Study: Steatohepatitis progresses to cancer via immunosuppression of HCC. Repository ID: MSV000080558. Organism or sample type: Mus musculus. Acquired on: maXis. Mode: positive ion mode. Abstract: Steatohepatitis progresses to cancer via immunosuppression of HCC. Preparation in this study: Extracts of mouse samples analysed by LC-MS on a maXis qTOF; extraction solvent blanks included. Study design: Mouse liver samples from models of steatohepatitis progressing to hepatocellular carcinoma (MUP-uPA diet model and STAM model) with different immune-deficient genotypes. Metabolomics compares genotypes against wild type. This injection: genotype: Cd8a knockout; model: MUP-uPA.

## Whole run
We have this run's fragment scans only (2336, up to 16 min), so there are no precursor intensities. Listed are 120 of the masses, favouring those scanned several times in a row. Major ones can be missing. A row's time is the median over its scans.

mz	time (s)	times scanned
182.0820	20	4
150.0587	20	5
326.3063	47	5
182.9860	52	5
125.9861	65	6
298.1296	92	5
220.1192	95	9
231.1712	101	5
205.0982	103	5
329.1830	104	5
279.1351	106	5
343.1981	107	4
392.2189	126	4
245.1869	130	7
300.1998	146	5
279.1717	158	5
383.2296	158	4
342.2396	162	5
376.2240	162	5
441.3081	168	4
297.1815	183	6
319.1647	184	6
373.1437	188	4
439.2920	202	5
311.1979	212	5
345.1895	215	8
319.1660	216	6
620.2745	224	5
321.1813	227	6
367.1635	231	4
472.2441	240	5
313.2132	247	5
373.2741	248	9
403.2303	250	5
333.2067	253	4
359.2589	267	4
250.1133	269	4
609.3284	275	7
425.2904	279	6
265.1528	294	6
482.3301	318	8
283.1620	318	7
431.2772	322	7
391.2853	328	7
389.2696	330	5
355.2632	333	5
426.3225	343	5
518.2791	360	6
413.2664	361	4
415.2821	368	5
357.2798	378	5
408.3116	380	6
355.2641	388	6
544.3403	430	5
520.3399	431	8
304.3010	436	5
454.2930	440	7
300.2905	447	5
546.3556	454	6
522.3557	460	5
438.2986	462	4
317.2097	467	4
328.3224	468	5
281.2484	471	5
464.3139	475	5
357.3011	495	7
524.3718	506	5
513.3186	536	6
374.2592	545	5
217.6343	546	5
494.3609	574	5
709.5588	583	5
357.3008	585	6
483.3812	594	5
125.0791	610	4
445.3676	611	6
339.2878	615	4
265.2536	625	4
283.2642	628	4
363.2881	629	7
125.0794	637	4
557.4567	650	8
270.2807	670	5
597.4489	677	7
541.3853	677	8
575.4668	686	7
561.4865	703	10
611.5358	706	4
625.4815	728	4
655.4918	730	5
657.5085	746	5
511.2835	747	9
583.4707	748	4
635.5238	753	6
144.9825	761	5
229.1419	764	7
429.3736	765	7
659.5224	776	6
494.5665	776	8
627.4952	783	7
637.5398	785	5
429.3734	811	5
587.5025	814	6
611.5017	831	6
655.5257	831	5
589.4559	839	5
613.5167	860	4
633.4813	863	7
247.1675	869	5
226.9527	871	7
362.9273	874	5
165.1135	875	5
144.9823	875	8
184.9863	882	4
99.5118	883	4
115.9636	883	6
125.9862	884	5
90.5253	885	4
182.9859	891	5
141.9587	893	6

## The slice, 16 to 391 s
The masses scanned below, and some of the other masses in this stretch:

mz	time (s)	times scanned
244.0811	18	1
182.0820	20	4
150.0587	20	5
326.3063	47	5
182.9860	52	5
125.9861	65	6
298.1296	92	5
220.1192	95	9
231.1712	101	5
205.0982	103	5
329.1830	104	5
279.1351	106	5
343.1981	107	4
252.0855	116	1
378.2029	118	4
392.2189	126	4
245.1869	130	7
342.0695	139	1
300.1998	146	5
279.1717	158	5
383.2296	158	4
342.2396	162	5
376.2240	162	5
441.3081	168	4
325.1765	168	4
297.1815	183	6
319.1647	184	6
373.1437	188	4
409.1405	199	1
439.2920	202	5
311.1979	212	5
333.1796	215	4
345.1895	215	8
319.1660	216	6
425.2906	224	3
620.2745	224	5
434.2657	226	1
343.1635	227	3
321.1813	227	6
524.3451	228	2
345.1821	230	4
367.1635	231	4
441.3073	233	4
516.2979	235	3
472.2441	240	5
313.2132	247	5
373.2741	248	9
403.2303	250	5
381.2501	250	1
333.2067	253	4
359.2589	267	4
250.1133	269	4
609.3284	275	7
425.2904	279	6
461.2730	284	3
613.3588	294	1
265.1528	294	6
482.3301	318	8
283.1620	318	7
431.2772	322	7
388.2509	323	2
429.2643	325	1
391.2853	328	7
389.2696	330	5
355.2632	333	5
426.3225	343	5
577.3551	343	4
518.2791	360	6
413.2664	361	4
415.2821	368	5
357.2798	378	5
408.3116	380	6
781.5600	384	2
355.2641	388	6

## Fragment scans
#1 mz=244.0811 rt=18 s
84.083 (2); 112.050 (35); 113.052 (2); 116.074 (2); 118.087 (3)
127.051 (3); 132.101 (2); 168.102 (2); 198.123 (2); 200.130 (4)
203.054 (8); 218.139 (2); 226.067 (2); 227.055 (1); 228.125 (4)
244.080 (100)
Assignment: C8H15NNaO6+; most likely C8H15NO6 as [M+Na]+. No structure assigned. This scan alone may not settle the call. Estimated probability 0.73.
Possible structures for C8H15NO6 [M+Na]+ (probability):
N-Acetyl-D-Mannosamine, CC(=O)NC(C=O)C(O)C(O)C(O)CO (0.17)
N-acetylglucosamine, CC(=O)NC1C(O)OC(CO)C(O)C1O (0.09)
something else (0.74)
Fragment ions:
244.080 C8H15NNaO6+ precursor
226.067 C8H13NNaO5+
132.101 C6H14NO2+
118.087 C5H12NO2+

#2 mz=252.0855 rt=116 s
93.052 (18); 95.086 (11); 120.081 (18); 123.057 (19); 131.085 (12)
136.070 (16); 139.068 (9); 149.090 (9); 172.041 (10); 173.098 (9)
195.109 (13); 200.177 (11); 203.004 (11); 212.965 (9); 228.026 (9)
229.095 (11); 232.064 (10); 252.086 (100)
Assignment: Ion formula C10H15NNaO5+; adduct and structure open. This ion alone may not settle the call.

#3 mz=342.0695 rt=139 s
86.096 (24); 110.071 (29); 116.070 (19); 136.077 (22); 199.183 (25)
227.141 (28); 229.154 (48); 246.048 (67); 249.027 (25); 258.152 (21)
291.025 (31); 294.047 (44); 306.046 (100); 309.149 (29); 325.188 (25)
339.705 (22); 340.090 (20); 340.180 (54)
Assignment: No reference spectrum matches. No formula scored well. Losses from the precursor: 2 H2O to 306.046. Low-mass fragments fit 116.070 C5H10NO2+, 86.096 C5H12N+. Often a marker: 86.096 (leucine or isoleucine immonium); isomers are possible.

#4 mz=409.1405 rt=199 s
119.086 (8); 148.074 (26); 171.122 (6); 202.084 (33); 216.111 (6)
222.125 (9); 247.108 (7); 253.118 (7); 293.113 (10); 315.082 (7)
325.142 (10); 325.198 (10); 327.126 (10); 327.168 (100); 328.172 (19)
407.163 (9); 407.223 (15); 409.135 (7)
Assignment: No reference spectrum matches. No formula scored well. Low-mass fragments fit 119.086 C9H11+.

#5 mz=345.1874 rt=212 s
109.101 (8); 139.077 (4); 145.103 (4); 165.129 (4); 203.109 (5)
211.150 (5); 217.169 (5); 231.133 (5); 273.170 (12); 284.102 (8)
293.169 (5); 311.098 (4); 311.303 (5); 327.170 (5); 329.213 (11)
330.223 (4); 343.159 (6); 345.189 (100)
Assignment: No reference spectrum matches. No formula scored well.

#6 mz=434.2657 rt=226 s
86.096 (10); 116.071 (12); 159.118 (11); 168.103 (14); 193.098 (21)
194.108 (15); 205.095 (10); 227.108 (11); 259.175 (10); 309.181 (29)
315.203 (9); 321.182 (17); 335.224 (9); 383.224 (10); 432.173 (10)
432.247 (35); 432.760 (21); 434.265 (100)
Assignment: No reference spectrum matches. Candidate ion formulas, none certain: C21H41NO6P+ 0.21. Low-mass fragments fit 116.071 C5H10NO2+, 86.096 C5H12N+. Often a marker: 86.096 (leucine or isoleucine immonium); isomers are possible.

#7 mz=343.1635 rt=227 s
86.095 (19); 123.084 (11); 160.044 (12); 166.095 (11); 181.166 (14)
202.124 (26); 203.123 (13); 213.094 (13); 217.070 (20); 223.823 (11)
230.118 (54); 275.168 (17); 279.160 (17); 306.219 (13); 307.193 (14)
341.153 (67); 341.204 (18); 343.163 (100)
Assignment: Ion formula C17H24N2NaO4+; adduct and structure open. This ion alone may not settle the call.

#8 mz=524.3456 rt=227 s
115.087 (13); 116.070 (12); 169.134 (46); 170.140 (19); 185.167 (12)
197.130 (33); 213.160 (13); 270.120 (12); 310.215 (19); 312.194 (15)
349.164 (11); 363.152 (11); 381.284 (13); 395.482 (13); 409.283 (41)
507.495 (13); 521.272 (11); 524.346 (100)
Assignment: Ion formula probably C26H46N5O6+. Estimated probability 0.59.
Possible structures for C26H45N5O6 [M+H]+ (probability):
CC(C)CC(NC(=O)C(N)C(C)C)C(=O)N1CCCC1C(=O)NC(C(=O)N1CCCC1C(=O)O)C(C)C (0.15)
CC(C)CC(NC(=O)C(NC(=O)C1CCCN1C(=O)C(N)C(C)C)C(C)C)C(=O)N1CCCC1C(=O)O (0.04)
something else (0.81)
Fragment ions:
524.346 C26H46N5O6+ precursor
381.284 C20H37N4O3+
349.164 C19H25O6+
312.194 C15H26N3O4+
310.215 C16H28N3O3+
270.120 C10H16N5O4+
213.160 C11H21N2O2+
197.130 C10H17N2O2+
169.134 C9H17N2O+
116.070 C5H10NO2+
115.087 C5H11N2O+

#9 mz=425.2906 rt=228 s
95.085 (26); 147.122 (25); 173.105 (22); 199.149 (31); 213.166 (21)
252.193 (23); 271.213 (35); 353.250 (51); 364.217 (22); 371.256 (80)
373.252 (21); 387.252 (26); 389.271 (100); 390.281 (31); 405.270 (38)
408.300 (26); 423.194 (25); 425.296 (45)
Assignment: Ion formula probably C24H41O6+.

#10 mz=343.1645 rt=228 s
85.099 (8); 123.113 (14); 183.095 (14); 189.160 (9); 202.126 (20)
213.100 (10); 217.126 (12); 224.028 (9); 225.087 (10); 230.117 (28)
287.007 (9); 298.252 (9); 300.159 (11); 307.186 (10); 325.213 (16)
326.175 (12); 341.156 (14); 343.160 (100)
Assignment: Ion formula C17H24N2NaO4+; adduct and structure open. This ion alone may not settle the call.

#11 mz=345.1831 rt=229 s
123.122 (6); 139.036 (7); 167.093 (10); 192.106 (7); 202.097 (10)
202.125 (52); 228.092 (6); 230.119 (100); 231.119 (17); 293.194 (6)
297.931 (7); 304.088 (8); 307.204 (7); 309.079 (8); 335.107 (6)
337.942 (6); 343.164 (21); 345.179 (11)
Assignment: Ion formula probably C19H25N2O4+. This scan alone may not settle the call. Estimated probability 0.81.
Possible structures for C19H24N2O4 [M+H]+ (probability):
CC(C)C(NC(=O)C=Cc1ccccc1)C(=O)N1CCCC1C(=O)O (0.12)
O=C(O)C1CCCN1C(=O)C1CCCN1C(=O)CCc1ccccc1 (in silico) (0.05)
something else (0.83)
Fragment ions:
345.179 C19H25N2O4+ precursor
230.119 C14H16NO2+

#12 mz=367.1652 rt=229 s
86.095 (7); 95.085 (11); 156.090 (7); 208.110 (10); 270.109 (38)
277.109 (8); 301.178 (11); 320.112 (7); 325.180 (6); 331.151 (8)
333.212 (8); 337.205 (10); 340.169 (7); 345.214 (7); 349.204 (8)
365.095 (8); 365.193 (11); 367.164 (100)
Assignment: Ion formula probably C19H24N2NaO4+. This scan alone may not settle the call.

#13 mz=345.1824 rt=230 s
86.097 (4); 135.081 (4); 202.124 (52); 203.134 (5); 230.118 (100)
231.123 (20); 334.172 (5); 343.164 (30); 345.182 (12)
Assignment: Ion formula probably C19H25N2O4+. Estimated probability 0.82.
Possible structures for C19H24N2O4 [M+H]+ (probability):
CC(C)C(NC(=O)C=Cc1ccccc1)C(=O)N1CCCC1C(=O)O (0.16)
O=C(O)C1CCCN1C(=O)C1CCCN1C(=O)CCc1ccccc1 (in silico) (0.07)
something else (0.77)
Fragment ions:
345.182 C19H25N2O4+ precursor
230.118 C14H16NO2+
202.124 C13H16NO+
135.081 C9H11O+
86.097 C5H12N+

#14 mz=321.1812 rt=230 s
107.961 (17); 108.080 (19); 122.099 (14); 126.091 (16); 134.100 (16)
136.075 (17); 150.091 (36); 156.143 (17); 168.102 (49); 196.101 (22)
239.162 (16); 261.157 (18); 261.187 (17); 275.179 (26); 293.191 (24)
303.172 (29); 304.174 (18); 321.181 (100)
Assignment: Ion formula probably C17H25N2O4+.

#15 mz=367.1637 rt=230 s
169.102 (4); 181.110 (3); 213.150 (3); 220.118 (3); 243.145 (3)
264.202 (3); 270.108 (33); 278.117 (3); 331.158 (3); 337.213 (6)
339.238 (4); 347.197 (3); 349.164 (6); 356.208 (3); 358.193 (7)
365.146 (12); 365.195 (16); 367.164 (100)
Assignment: Ion formula probably C19H24N2NaO4+. This scan alone may not settle the call.

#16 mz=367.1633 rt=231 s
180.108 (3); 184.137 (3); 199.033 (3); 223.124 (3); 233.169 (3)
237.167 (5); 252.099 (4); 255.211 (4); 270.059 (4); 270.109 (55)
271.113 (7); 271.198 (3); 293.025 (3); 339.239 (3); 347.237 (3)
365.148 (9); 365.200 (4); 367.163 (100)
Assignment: Ion formula probably C19H24N2NaO4+. This scan alone may not settle the call. Estimated probability 0.71.
Fragment ions:
367.163 C19H24N2NaO4+ precursor
270.109 C14H17NNaO3+
223.124 C15H15N2+

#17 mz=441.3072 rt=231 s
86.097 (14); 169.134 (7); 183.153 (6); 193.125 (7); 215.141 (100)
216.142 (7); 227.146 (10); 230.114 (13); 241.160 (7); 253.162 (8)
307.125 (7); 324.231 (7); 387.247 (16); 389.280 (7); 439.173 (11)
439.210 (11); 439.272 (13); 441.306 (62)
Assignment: C22H41N4O5+; most likely C22H40N4O5 as [M+H]+. No structure assigned. This scan alone may not settle the call. Estimated probability 0.80.
Possible structures for C22H40N4O5 [M+H]+ (probability):
CCC(C)C(NC(=O)C(N)CC(C)C)C(=O)N1CCCC1C(=O)NC(C(=O)O)C(C)C (in silico) (0.04)
CC(C)CC(N)C(=O)NC(CC(C)C)C(=O)N1CCCC1C(=O)NC(C(=O)O)C(C)C (in silico) (0.03)
CCC(C)C(N)C(=O)NC(CC(C)C)C(=O)N1CCCC1C(=O)NC(C(=O)O)C(C)C (in silico) (0.03)
something else (0.90)
Fragment ions:
441.306 C22H41N4O5+ precursor
241.160 C17H21O+
230.114 C9H16N3O4+
169.134 C9H17N2O+
86.097 C5H12N+

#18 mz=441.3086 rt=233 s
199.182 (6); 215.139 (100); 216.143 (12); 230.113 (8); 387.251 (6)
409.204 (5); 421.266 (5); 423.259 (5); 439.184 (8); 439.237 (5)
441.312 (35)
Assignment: C22H41N4O5+; most likely C22H40N4O5 as [M+H]+. No structure assigned. This scan alone may not settle the call. Estimated probability 0.79.
Possible structures for C22H40N4O5 [M+H]+ (probability):
CCC(C)C(NC(=O)C(N)CC(C)C)C(=O)N1CCCC1C(=O)NC(C(=O)O)C(C)C (in silico) (0.04)
CC(C)CC(N)C(=O)NC(CC(C)C)C(=O)N1CCCC1C(=O)NC(C(=O)O)C(C)C (in silico) (0.03)
CCC(C)C(N)C(=O)NC(CC(C)C)C(=O)N1CCCC1C(=O)NC(C(=O)O)C(C)C (in silico) (0.03)
something else (0.90)
Fragment ions:
441.312 C22H41N4O5+ precursor
230.113 C9H16N3O4+
215.139 C10H19N2O3+

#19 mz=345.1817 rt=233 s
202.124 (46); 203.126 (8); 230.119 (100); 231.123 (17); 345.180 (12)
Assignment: C19H25N2O4+; most likely C19H24N2O4 as [M+H]+. No structure assigned. Estimated probability 0.72.
Possible structures for C19H24N2O4 [M+H]+ (probability):
CC(C)C(NC(=O)C=Cc1ccccc1)C(=O)N1CCCC1C(=O)O (0.16)
O=C(O)C1CCCN1C(=O)C1CCCN1C(=O)CCc1ccccc1 (in silico) (0.07)
something else (0.77)
Fragment ions:
345.180 C19H25N2O4+ precursor
230.119 C14H16NO2+
202.124 C13H16NO+

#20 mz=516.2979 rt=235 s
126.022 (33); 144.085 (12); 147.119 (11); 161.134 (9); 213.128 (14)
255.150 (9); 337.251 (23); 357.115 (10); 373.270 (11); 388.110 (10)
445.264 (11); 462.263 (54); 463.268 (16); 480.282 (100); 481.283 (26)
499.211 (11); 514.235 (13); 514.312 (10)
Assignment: C26H46NO7S+; most likely C26H45NO7S as [M+H]+. No structure assigned. Estimated probability 0.88.
Possible structures for C26H45NO7S [M+H]+ (probability):
CC(CCC(=O)O)C1CCC2C3C(O)CC4CC(NCCS(=O)(=O)O)CCC4(C)C3CC(O)C12C (0.22)
taurohyocholic acid, CC(CCC(=O)NCCS(=O)(=O)O)C1CCC2C3C(O)C(O)C4CC(O)CCC4(C)C3CCC12C (0.15)
CC(CCC(=O)NCCS(=O)(=O)O)C1CCC2C3(O)CCC4CC(O)CCC4(C)C3CC(O)C12C (0.07)
CC(CCC(=O)O)C1CCC2C3C(O)CC4CC(O)(NCCS(=O)(=O)O)CCC4(C)C3CCC12C (in silico) (0.03)
something else (0.53)
Fragment ions:
480.282 C26H42NO5S+
373.270 C24H37O3+
337.251 C24H33O+
213.128 C15H17O+
161.134 C9H21S+
147.119 C8H19S+
144.085 C7H14NS+
126.022 C2H8NO3S+

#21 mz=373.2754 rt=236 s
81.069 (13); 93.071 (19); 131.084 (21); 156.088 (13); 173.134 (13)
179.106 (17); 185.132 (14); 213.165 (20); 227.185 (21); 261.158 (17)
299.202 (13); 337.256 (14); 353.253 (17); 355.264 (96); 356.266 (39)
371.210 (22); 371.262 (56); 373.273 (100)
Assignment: Ion formula probably C24H37O3+.

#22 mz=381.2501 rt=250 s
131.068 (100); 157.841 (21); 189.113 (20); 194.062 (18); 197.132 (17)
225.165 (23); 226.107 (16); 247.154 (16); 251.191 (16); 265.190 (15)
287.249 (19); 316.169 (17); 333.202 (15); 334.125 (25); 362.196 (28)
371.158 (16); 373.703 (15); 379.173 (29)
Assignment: Ion formula probably C18H37O8+. This ion alone may not settle the call. Much of the strong signal is not assigned to this ion.

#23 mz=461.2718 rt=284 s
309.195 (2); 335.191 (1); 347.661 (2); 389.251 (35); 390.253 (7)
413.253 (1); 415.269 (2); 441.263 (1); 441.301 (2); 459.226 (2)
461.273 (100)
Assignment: C21H42NaO9+; most likely C21H42O9 as [M+Na]+. No structure assigned. This ion alone may not settle the call. Estimated probability 0.72.
Fragment ions:
461.273 C21H42NaO9+ precursor
415.269 C20H40NaO7+
413.253 C20H38NaO7+

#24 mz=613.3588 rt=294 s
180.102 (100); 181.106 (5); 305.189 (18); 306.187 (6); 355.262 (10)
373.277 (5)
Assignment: Ion formula probably C33H49N4O7+. Estimated probability 0.70.
Fragment ions:
306.187 C21H24NO+
180.102 C10H14NO2+

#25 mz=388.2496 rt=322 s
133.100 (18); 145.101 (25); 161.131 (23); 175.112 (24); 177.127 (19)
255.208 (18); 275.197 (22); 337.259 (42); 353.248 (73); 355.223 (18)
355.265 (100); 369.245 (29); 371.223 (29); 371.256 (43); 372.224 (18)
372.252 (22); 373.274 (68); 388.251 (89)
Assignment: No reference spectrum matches. No formula scored well. Losses from the precursor: NH3 to 371.223.

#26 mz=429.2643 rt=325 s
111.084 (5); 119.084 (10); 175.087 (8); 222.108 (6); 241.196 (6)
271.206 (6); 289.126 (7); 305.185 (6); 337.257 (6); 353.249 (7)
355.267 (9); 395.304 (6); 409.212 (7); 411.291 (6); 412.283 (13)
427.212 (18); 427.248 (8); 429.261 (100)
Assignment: Ion formula probably C24H38NaO5+. This scan alone may not settle the call.

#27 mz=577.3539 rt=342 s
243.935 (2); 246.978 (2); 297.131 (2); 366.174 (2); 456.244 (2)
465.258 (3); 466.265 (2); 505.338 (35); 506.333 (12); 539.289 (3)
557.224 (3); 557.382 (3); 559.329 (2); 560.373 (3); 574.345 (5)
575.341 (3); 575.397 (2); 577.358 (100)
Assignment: C27H54NaO11+; most likely C27H54O11 as [M+Na]+. No structure assigned. This ion alone may not settle the call. Estimated probability 0.84.

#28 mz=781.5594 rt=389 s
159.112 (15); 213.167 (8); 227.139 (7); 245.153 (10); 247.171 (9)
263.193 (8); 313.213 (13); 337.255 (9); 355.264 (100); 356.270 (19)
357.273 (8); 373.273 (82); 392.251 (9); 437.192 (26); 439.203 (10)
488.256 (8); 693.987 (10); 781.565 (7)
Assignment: Ion formula probably C48H77O8+. Estimated probability 0.88.
Fragment ions:
781.565 C48H77O8+ precursor
373.273 C24H37O3+
355.264 C24H35O2+
337.255 C24H33O+
313.213 C21H29O2+
247.171 C16H23O2+
245.153 C16H21O2+

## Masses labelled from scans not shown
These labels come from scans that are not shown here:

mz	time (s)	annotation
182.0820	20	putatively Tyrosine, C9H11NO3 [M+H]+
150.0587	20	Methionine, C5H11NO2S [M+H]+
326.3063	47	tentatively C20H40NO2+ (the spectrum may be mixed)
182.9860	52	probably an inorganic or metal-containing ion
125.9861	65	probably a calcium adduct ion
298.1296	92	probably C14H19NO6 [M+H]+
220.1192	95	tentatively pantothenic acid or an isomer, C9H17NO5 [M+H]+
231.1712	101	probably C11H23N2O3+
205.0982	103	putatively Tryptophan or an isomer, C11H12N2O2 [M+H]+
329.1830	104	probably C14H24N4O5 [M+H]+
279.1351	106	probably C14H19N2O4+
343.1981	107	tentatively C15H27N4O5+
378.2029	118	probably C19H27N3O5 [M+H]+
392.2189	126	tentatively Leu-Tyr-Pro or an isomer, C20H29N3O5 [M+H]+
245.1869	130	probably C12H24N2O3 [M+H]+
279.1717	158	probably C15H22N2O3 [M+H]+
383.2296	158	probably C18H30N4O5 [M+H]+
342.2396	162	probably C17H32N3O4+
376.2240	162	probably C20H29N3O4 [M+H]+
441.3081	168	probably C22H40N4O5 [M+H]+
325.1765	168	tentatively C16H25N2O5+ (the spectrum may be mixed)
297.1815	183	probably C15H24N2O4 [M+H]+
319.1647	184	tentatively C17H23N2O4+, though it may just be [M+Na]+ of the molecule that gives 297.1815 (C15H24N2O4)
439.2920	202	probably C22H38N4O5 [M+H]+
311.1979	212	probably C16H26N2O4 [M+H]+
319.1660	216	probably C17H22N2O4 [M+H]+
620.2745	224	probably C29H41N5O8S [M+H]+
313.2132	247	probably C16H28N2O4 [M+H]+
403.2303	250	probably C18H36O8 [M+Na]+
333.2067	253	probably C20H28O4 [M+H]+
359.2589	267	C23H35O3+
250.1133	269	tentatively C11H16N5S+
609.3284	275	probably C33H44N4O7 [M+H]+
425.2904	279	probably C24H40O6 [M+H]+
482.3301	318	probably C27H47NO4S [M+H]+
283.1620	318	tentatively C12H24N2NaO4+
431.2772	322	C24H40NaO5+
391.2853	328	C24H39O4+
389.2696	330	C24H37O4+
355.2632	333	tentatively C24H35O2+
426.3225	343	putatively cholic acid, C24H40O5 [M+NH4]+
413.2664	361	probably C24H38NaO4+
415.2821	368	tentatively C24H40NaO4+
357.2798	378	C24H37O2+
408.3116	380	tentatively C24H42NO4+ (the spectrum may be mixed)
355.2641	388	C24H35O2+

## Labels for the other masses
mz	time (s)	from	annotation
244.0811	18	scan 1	probably C8H15NO6 [M+Na]+
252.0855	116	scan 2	probably C10H15NNaO5+
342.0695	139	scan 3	unknown
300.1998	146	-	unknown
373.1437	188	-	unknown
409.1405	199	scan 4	unknown
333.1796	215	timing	probably [M+Na]+ of the molecule that gives 311.1979 (C16H26N2O4)
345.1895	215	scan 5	unknown
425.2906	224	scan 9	tentatively C24H41O6+
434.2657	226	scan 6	unknown
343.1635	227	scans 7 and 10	probably C17H24N2NaO4+
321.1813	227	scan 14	tentatively C17H25N2O4+
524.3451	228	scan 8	tentatively C26H46N5O6+
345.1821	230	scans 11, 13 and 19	probably C19H24N2O4 [M+H]+
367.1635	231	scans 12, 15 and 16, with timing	probably [M+Na]+ of the molecule that gives 345.1821 (C19H24N2O4)
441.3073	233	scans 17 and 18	probably C22H40N4O5 [M+H]+
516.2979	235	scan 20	probably C26H45NO7S [M+H]+
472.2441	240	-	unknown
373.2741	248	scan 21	tentatively C24H37O3+
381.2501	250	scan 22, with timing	probably [M+H]+ of the molecule that gives 403.2303 (C18H36O8)
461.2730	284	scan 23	probably C21H42O9 [M+Na]+
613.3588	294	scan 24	tentatively C33H49N4O7+
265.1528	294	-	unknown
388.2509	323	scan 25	unknown
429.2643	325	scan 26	tentatively C24H38NaO5+
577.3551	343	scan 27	probably C27H54O11 [M+Na]+
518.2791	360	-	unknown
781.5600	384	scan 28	tentatively C48H77O8+

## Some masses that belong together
- At 212 s, 2 masses probably come from one molecule, C16H26N2O4: 311.1979 [M+H]+ and 333.1796 [M+Na]+.
- At 230 s, 2 masses probably come from one molecule, C19H24N2O4: 345.1821 [M+H]+ and 367.1635 [M+Na]+.
- At 250 s, 2 masses probably come from one molecule, C18H36O8: 403.2303 [M+Na]+ and 381.2501 [M+H]+.